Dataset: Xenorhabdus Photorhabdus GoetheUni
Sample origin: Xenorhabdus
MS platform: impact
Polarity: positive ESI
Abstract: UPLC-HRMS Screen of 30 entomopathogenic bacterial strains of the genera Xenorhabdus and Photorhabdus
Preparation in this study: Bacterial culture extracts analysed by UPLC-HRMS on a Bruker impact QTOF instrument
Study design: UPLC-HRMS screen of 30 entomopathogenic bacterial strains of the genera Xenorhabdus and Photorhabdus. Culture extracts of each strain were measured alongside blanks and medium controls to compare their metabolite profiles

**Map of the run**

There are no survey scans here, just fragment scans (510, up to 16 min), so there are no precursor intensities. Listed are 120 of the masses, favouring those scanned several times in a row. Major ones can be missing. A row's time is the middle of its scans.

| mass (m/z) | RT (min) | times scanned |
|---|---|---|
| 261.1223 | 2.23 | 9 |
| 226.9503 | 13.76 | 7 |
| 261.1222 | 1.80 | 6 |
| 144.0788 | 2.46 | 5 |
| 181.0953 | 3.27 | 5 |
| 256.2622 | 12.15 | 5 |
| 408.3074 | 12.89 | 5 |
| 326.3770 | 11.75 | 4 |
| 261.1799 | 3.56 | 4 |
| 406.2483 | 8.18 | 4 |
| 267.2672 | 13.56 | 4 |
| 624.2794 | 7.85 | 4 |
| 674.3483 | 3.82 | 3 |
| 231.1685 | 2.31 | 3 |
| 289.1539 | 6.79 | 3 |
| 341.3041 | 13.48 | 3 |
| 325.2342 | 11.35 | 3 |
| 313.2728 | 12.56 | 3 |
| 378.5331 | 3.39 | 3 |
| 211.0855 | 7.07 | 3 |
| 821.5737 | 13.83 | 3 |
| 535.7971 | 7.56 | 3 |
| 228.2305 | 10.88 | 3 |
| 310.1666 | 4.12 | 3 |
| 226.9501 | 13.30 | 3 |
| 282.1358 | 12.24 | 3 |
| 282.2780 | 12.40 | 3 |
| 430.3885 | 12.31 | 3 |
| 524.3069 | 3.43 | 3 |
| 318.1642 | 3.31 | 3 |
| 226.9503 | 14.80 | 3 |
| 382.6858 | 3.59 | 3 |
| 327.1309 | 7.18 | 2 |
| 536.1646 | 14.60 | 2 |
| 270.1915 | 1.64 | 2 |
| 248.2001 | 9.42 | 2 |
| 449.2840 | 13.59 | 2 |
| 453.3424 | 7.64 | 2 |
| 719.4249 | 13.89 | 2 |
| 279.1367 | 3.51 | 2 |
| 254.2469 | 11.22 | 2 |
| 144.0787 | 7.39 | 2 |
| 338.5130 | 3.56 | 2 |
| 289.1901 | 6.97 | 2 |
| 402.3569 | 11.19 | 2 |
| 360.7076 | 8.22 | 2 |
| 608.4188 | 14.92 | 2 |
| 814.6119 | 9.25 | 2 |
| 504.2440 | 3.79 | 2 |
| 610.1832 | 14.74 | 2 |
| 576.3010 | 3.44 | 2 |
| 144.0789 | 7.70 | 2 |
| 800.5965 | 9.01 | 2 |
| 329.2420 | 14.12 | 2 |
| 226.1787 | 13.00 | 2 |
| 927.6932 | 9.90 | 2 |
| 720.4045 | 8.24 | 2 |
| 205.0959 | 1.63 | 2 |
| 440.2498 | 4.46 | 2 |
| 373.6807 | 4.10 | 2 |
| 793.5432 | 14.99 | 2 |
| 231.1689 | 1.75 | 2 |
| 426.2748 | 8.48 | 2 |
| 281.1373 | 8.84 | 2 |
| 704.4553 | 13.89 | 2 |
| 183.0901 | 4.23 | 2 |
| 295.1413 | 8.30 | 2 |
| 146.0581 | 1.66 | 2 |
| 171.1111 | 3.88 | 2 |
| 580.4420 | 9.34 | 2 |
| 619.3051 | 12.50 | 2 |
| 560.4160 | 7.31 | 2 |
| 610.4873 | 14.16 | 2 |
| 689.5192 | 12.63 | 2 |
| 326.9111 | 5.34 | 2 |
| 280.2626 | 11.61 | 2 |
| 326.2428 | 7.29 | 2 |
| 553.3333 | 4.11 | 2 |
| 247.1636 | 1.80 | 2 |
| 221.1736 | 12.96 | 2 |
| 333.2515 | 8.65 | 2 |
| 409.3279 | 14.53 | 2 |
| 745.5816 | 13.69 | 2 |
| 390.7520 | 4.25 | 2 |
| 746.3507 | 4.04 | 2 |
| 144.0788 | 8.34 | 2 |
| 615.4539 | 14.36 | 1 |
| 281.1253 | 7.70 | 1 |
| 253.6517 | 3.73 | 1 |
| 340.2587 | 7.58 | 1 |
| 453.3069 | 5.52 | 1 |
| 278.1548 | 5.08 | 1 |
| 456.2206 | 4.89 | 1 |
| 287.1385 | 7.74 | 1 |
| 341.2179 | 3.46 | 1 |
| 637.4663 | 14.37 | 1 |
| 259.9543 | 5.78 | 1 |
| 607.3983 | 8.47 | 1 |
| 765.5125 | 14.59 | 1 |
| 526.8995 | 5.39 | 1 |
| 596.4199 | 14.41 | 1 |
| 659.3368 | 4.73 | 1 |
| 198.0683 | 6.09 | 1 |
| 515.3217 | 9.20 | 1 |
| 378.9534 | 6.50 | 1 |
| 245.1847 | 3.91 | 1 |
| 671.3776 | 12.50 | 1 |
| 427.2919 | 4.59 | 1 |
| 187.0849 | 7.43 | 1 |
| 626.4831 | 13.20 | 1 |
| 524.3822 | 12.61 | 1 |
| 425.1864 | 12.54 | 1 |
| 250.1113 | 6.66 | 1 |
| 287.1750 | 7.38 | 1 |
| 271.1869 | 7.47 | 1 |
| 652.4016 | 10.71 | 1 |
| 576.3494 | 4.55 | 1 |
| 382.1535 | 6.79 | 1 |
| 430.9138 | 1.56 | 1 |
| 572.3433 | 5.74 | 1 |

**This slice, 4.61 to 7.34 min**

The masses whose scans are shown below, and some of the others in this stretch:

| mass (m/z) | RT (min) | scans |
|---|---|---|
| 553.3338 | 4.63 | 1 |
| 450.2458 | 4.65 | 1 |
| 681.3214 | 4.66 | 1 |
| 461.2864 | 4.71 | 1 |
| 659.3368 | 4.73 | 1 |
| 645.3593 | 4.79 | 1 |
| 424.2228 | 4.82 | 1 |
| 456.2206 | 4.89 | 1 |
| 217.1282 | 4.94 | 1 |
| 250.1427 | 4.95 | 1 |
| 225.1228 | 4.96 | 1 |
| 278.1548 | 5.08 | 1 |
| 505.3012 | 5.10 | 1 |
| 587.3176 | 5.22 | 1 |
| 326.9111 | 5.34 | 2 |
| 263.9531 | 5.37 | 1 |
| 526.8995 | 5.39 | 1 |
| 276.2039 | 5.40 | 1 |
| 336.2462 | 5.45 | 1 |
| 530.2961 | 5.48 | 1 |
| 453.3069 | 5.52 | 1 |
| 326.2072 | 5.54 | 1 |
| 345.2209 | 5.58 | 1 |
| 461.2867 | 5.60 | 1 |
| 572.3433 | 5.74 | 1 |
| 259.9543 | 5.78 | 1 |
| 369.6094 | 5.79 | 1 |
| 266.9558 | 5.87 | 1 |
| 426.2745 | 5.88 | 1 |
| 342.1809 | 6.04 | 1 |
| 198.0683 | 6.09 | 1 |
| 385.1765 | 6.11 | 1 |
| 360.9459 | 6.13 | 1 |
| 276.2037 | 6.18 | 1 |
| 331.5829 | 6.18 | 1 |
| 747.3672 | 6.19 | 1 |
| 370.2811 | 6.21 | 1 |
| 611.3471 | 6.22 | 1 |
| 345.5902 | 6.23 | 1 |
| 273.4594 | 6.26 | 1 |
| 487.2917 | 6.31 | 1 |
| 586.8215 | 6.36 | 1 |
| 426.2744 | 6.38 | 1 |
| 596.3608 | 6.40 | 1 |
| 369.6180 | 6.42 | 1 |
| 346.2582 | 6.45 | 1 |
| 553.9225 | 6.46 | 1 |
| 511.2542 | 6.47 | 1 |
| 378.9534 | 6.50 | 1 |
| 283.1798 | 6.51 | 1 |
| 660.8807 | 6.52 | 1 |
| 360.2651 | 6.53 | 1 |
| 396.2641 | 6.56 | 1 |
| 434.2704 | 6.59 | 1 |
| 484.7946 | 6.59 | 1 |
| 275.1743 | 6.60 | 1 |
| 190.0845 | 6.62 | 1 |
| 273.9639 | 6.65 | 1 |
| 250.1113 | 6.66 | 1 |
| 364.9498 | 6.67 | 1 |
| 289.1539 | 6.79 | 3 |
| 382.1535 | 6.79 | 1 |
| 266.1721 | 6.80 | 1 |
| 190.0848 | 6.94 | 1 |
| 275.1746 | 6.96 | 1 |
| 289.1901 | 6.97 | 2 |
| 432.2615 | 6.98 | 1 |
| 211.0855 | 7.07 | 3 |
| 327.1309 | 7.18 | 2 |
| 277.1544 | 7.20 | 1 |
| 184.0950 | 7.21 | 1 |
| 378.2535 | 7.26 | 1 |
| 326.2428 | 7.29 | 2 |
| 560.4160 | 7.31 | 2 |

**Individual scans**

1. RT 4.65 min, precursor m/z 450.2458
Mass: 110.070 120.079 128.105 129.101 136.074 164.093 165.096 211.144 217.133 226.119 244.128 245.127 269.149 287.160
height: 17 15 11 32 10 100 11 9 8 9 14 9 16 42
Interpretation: Unknown.

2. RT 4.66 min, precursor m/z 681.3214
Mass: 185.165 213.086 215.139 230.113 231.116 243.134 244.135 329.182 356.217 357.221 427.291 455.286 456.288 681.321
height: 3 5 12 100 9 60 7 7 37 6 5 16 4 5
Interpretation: [M+Na]+ of C32H46N6O9; a weak lead is CC(NC(=O)C(N)C(C)C)C(=O)N1CCCC1C(=O)NC(Cc1ccccc1)C(=O)N1CCCC1C(=O)NC(CCC(=O)O)C(=O)O or something close to it. This ion alone may not settle the call. Estimated probability 0.68.

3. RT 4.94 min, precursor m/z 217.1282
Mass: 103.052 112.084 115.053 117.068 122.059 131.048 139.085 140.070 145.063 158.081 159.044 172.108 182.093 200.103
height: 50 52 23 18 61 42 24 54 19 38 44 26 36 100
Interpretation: Ion formula probably C8H17N4O3+. Estimated probability 0.70.
Peak formulas, by exact mass: 112.084 C5H10N3+; 122.059 C7H8NO+; 139.085 C7H11N2O+; 140.070 C7H10NO2+; 158.081 C7H12NO3+; 172.108 C7H14N3O2+; 200.103 C8H14N3O3+

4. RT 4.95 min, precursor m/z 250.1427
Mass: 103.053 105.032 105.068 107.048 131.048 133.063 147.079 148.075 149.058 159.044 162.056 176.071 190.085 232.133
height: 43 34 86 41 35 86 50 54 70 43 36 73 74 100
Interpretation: Ion formula C14H20NO3+; adduct and structure open. Estimated probability 0.99.
Peak formulas, by exact mass: 103.053 C8H7+; 105.032 C7H5O+; 105.068 C8H9+; 107.048 C7H7O+; 131.048 C9H7O+; 133.063 C9H9O+; 147.079 C10H11O+; 148.075 C9H10NO+; 149.058 C9H9O2+; 176.071 C10H10NO2+; 190.085 C11H12NO2+; 232.133 C14H18NO2+

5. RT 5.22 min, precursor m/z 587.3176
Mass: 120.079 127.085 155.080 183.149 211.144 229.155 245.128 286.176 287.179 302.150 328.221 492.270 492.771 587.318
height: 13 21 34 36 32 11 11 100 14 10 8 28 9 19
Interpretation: Likely formula C29H42N6O7 ([M+H]+, ion C29H43N6O7+). Estimated probability 0.95.
Peak formulas, by exact mass: 120.079 C8H10N+; 127.085 C6H11N2O+; 155.080 C7H11N2O2+; 183.149 C10H19N2O+; 492.270 C25H38N3O7+; 587.318 C29H43N6O7+ precursor
Possible structures for C29H42N6O7 [M+H]+ (probability): CC(C)CC(NC(=O)C1CCCN1C(=O)C(Cc1ccccc1)NC(=O)C1CCCN1C(=O)CN)C(=O)NCC(=O)O (in silico): 0.13; CCC(C)C(NC(=O)C1CCCN1C(=O)C(Cc1ccccc1)NC(=O)C1CCCN1C(=O)CN)C(=O)NCC(=O)O (in silico): 0.06; not listed: 0.81

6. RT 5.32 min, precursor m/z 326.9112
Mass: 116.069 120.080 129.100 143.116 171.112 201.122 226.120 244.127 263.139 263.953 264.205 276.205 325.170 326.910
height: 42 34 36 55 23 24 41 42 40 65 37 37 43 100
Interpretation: Low-mass fragments fit 116.069 C5H10NO2+.

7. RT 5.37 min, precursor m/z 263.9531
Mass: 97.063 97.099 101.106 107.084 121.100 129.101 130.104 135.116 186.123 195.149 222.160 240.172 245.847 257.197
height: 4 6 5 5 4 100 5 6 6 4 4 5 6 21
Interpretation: No annotation.

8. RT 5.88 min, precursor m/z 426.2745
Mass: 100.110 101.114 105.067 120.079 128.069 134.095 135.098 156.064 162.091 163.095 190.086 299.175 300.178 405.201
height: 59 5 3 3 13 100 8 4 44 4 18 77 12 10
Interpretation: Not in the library, but it fragments like xenortide A (CNC(CC(C)C)C(=O)N(C)C(Cc1ccccc1)C(=O)NCCc1ccccc1) offset by +15.9949 = +O. Formula C25H35N3O3, [M+H]+. Most simply an extra oxygen (hydroxylated or oxidized form), position undetermined.
Peak formulas, by exact mass: 100.110 C6H14N+; 105.067 C8H9+; 134.095 C9H12N+; 162.091 C10H12NO+; 190.086 C11H12NO2+

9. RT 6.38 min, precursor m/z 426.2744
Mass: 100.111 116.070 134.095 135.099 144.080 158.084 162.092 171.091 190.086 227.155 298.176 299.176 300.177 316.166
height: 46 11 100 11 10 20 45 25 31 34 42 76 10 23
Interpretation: Likely formula C25H35N3O3 ([M+H]+, ion C25H36N3O3+). Estimated probability 0.92.
Peak formulas, by exact mass: 100.111 C6H14N+; 116.070 C5H10NO2+; 134.095 C9H12N+; 144.080 C10H10N+; 162.092 C10H12NO+; 171.091 C11H11N2+; 190.086 C11H12NO2+; 227.155 C15H19N2+; 298.176 C19H24NO2+; 299.176 C23H23+
Possible structures for C25H35N3O3 [M+H]+ (probability): CNC(CC(C)C)C(=O)N(C)C(Cc1ccccc1)C(=O)NCCc1ccc(O)cc1: 0.08; CNC(CC(C)C)C(=O)N(C)C(Cc1ccccc1)C(=O)NCCc1ccccc1O (in silico): 0.05; not listed: 0.87

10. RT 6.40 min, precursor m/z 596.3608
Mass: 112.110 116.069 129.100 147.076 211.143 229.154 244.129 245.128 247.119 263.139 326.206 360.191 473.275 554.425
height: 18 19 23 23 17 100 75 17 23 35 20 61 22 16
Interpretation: Low-mass fragments fit 116.069 C5H10NO2+, 112.110 C7H14N+.

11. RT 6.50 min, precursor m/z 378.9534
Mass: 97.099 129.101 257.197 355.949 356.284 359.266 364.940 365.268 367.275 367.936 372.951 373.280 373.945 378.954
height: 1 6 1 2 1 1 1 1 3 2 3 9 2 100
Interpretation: Low-mass fragments fit 97.099 C7H13+.

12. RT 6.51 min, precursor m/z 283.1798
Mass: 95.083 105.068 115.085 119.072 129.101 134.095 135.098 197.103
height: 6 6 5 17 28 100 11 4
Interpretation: Likely formula C18H22N2O ([M+H]+, ion C18H23N2O+). Estimated probability 0.91.
Peak formulas, by exact mass: 95.083 C7H11+; 105.068 C8H9+; 115.085 C5H11N2O+; 129.101 C6H13N2O+; 134.095 C9H12N+; 197.103 C13H13N2+

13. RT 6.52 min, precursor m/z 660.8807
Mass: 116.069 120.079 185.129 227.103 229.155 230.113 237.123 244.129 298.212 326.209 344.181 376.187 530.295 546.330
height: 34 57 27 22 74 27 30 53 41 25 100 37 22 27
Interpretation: Low-mass fragments fit 116.069 C5H10NO2+.

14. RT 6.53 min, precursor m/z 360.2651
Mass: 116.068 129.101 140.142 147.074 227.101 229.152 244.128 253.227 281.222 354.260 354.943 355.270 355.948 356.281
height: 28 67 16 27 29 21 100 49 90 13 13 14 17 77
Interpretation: Low-mass fragments fit 140.142 C9H18N+, 116.068 C5H10NO2+.

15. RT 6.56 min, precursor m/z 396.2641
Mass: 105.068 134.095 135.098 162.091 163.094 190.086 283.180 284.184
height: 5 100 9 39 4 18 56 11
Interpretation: Putatively xenortide C (C24H33N3O2, [M+H]+): CNC(C(=O)N(C)C(Cc1ccccc1)C(=O)NCCc1ccccc1)C(C)C.
Peak formulas, by exact mass: 105.068 C8H9+; 134.095 C9H12N+; 162.091 C10H12NO+; 190.086 C11H12NO2+; 283.180 C18H23N2O+

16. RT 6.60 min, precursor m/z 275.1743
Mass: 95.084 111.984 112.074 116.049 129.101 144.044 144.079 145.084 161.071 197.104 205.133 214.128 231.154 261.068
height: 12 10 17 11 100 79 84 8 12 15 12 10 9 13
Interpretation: Likely formula C16H22N2O2 ([M+H]+, ion C16H23N2O2+). This scan alone may not settle the call. Estimated probability 0.72.
Peak formulas, by exact mass: 95.084 C7H11+; 112.074 C6H10NO+; 116.049 C8H6N+; 129.101 C6H13N2O+; 144.044 C9H6NO+; 144.079 C10H10N+; 197.104 C13H13N2+; 205.133 C12H17N2O+
Possible structures for C16H22N2O2 [M+H]+ (probability): 6-hydroxy-N-[2-(1H-indol-3-yl)ethyl]hexanamide, O=C(CCCCCO)NCCc1c[nH]c2ccccc12: 0.11; 2-Hydroxy-N-[2-(1H-indol-3-yl)ethyl]-3-methylpentanamide, CCC(C)C(O)C(=O)NCCc1c[nH]c2ccccc12: 0.03; N-[2-(1H-indol-3-yl)ethyl]-4-methoxypentanamide, COC(C)CCC(=O)NCCc1c[nH]c2ccccc12: 0.03; not listed: 0.83

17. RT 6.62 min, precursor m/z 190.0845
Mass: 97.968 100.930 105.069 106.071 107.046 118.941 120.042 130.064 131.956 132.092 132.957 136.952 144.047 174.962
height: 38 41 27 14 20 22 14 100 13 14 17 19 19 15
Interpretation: Likely formula C11H11NO2 ([M+H]+, ion C11H12NO2+). Some main peaks are unassigned, so the spectrum may be mixed.

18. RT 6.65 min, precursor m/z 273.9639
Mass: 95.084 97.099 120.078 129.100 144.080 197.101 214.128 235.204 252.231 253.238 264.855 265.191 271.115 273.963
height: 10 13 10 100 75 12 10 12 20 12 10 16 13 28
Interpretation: No annotation.

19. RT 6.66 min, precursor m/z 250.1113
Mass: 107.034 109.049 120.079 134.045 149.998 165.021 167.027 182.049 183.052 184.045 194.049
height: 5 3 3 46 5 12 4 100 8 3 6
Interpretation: Likely formula C11H15N5S ([M+H]+, ion C11H16N5S+). Estimated probability 0.97.
Peak formulas, by exact mass: 107.034 C4H3N4+; 134.045 C5H4N5+; 165.021 C6H5N4S+; 182.049 C6H8N5S+; 194.049 C7H8N5S+
Possible structures for C11H15N5S [M+H]+ (probability): N-(3-methylbut-2-enyl)-2-methylsulfanyl-7H-purin-6-amine, CSc1nc(NCC=C(C)C)c2[nH]cnc2n1: 0.34; not listed: 0.66

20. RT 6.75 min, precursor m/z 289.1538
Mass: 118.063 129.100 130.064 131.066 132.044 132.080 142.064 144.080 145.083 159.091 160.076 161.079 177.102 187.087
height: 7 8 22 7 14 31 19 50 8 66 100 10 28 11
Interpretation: Likely formula C16H20N2O3 ([M+H]+, ion C16H21N2O3+). Estimated probability 0.95.
Peak formulas, by exact mass: 118.063 C8H8N+; 129.100 C6H13N2O+; 130.064 C9H8N+; 132.044 C8H6NO+; 132.080 C9H10N+; 142.064 C10H8N+; 144.080 C10H10N+; 159.091 C10H11N2+; 160.076 C10H10NO+; 177.102 C10H13N2O+
Possible structures for C16H20N2O3 [M+H]+ (probability): N-[2-(5-hydroxy-1H-indol-3-yl)ethyl]-5-oxohexanamide, CC(=O)CCCC(=O)NCCc1c[nH]c2ccc(O)cc12: 0.10; CCC(C)C(=O)C(=O)NCCc1c[nH]c2ccc(O)cc12 (in silico): 0.04; not listed: 0.86

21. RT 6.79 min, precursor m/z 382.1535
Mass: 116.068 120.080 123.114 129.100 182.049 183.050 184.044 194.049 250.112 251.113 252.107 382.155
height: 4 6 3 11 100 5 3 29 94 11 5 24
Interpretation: Likely CSc1nc(NCC=C(C)C)c2ncn(C3OC(CO)C(O)C3O)c2n1 (C16H23N5O4S, [M+H]+). Estimated probability 0.75.
Peak formulas, by exact mass: 120.080 C8H10N+; 129.100 C6H13N2O+; 194.049 C7H8N5S+; 250.112 C11H16N5S+; 382.155 C16H24N5O4S+ precursor
Possible structures for C16H23N5O4S [M+H]+ (probability): CSc1nc(NCC=C(C)C)c2ncn(C3OC(CO)C(O)C3O)c2n1: 0.75; not listed: 0.25

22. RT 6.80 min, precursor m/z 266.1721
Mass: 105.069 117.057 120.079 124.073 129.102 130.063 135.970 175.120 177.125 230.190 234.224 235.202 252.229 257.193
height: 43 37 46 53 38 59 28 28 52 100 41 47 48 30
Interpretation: Unassigned.

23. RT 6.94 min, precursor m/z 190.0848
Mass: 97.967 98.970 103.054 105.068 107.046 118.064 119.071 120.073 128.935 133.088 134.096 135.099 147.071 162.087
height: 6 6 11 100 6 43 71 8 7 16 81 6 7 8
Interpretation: Likely formula C11H11NO2 ([M+H]+, ion C11H12NO2+). Estimated probability 0.94.
Peak formulas, by exact mass: 103.054 C8H7+; 105.068 C8H9+; 118.064 C8H8N+; 134.096 C9H12N+
Possible structures for C11H11NO2 [M+H]+ (probability): 2-(3,4-dihydro-1H-isoquinolin-2-yl)-2-oxoacetaldehyde, O=CC(=O)N1CCc2ccccc2C1: 0.21; not listed: 0.79

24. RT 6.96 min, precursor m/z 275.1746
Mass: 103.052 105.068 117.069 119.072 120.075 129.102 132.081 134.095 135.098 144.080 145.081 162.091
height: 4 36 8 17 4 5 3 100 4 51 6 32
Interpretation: Likely formula C16H22N2O2 ([M+H]+, ion C16H23N2O2+). Estimated probability 0.82.
Peak formulas, by exact mass: 105.068 C8H9+; 117.069 C9H9+; 129.102 C6H13N2O+; 134.095 C9H12N+; 144.080 C10H10N+; 162.091 C10H12NO+

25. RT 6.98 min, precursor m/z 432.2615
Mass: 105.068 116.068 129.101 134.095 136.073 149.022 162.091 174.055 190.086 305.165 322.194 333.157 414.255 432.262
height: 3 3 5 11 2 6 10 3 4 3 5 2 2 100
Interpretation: Low-mass fragments fit 116.068 C5H10NO2+.

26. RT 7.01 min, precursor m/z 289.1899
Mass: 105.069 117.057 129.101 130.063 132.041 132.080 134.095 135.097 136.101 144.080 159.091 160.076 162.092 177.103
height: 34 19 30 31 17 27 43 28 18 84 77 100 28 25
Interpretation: Likely formula C17H24N2O2 ([M+H]+, ion C17H25N2O2+). Estimated probability 0.91.
Peak formulas, by exact mass: 105.069 C8H9+; 129.101 C6H13N2O+; 130.063 C9H8N+; 132.080 C9H10N+; 134.095 C9H12N+; 144.080 C10H10N+; 159.091 C10H11N2+; 160.076 C10H10NO+
Possible structures for C17H24N2O2 [M+H]+ (probability): CC(C)CC1C(=O)N(C)C(Cc2ccccc2)C(=O)N1C: 0.10; CCC(C)C1C(=O)N(C)C(Cc2ccccc2)C(=O)N1C (in silico): 0.04; not listed: 0.86

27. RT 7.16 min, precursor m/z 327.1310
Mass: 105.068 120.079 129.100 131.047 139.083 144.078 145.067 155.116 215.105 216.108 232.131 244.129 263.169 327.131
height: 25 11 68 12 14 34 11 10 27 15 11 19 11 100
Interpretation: Not annotated.

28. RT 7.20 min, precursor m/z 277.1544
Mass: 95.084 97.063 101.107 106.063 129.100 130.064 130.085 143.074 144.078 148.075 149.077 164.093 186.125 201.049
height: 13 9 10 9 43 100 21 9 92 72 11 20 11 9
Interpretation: Low-mass fragments fit 101.107 C5H13N2+. Ranked ion formulas (unconfirmed): C15H21N2O3+ 0.37; C12H25N2O3S+ 0.10.

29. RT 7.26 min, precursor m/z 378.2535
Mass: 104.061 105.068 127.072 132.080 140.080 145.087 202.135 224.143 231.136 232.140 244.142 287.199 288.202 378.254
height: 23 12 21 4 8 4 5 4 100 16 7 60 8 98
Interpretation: Ranked ion formulas (unconfirmed): C24H32N3O+ 0.42.

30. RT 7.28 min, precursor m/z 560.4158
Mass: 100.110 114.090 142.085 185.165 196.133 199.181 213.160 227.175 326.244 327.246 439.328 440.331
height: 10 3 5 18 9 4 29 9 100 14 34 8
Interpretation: [M+H]+ of C31H53N5O4; a weak lead is CNC(C(=O)NC(C(=O)N(C)C(C(=O)N(C)C(C(=O)NCCc1ccccc1)C(C)C)C(C)C)C(C)C)C(C)C or something close to it. Estimated probability 0.55. Class: Carboxylic acids and derivatives.
Peak formulas, by exact mass: 100.110 C6H14N+; 142.085 C7H12NO2+; 185.165 C10H21N2O+; 196.133 C11H18NO2+

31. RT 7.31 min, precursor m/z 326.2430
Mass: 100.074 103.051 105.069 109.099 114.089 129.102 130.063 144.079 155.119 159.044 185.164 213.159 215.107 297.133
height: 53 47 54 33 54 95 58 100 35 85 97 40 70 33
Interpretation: Ranked ion formulas (unconfirmed): C17H32N3O3+ 0.26.

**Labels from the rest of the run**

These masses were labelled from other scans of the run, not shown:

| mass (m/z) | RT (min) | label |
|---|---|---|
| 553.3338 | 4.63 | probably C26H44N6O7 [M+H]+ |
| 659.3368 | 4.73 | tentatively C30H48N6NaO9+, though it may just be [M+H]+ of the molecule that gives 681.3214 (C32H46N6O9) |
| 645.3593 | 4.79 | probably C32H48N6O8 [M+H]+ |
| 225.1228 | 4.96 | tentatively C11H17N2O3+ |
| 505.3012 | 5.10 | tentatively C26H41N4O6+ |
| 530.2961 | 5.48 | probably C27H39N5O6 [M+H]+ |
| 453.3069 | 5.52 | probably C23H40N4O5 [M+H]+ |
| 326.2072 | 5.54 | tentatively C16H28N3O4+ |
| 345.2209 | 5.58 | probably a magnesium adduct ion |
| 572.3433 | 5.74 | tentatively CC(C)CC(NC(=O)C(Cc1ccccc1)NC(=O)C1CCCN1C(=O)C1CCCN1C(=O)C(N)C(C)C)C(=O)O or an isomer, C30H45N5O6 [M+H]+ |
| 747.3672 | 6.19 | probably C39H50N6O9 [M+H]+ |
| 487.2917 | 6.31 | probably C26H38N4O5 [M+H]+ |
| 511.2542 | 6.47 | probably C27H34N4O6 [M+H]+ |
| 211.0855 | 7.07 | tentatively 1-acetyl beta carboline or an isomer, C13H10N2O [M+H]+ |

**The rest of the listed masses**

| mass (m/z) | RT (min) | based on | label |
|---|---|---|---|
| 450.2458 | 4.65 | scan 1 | no label |
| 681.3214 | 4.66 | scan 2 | tentatively CC(NC(=O)C(N)C(C)C)C(=O)N1CCCC1C(=O)NC(Cc1ccccc1)C(=O)N1CCCC1C(=O)NC(CCC(=O)O)C(=O)O or an isomer, C32H46N6O9 [M+Na]+ |
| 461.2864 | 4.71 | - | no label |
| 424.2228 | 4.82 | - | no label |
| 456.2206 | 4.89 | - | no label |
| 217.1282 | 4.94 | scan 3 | tentatively C8H17N4O3+ |
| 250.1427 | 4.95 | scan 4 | C14H20NO3+ |
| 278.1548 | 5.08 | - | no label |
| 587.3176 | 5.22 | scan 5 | probably C29H42N6O7 [M+H]+ |
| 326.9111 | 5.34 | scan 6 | no label |
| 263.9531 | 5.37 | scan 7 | no label |
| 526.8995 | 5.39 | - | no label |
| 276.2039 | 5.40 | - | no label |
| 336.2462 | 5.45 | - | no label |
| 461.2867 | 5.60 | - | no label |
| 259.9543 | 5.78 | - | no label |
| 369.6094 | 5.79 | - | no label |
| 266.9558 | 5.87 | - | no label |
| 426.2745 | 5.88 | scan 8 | probably C25H35N3O3 [M+H]+ |
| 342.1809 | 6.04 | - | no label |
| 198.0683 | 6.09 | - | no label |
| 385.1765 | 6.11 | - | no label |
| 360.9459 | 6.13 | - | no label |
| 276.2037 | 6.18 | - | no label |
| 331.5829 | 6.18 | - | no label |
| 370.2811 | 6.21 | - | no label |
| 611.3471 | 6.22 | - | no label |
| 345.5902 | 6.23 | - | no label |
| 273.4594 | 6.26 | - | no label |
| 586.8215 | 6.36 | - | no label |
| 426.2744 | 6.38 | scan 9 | probably C25H35N3O3 [M+H]+ |
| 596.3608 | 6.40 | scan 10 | no label |
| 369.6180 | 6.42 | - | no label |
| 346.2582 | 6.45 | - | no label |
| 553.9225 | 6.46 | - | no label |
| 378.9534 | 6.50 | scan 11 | no label |
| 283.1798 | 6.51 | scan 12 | probably C18H22N2O [M+H]+ |
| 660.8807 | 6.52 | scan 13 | no label |
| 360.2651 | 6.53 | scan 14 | no label |
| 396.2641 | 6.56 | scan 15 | putatively xenortide C, C24H33N3O2 [M+H]+ |
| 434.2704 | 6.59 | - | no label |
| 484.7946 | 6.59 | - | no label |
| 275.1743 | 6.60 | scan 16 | probably C16H22N2O2 [M+H]+ |
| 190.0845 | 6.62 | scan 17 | probably C11H11NO2 [M+H]+ (the spectrum may be mixed) |
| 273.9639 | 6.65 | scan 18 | no label |
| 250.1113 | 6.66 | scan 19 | probably C11H15N5S [M+H]+ |
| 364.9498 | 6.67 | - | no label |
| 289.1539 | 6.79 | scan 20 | probably C16H20N2O3 [M+H]+ |
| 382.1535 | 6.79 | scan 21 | likely CSc1nc(NCC=C(C)C)c2ncn(C3OC(CO)C(O)C3O)c2n1, C16H23N5O4S [M+H]+ |
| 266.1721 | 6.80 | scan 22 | no label |
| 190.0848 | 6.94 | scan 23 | probably C11H11NO2 [M+H]+ |
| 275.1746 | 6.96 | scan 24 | probably C16H22N2O2 [M+H]+ |
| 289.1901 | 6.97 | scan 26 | probably C17H24N2O2 [M+H]+ |
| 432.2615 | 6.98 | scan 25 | no label |
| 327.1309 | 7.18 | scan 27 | no label |
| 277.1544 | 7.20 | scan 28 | no label |
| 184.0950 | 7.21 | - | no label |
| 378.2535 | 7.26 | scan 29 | no label |
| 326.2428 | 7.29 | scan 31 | no label |
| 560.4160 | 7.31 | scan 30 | tentatively CNC(C(=O)NC(C(=O)N(C)C(C(=O)N(C)C(C(=O)NCCc1ccccc1)C(C)C)C(C)C)C(C)C)C(C)C or an isomer, C31H53N5O4 [M+H]+ |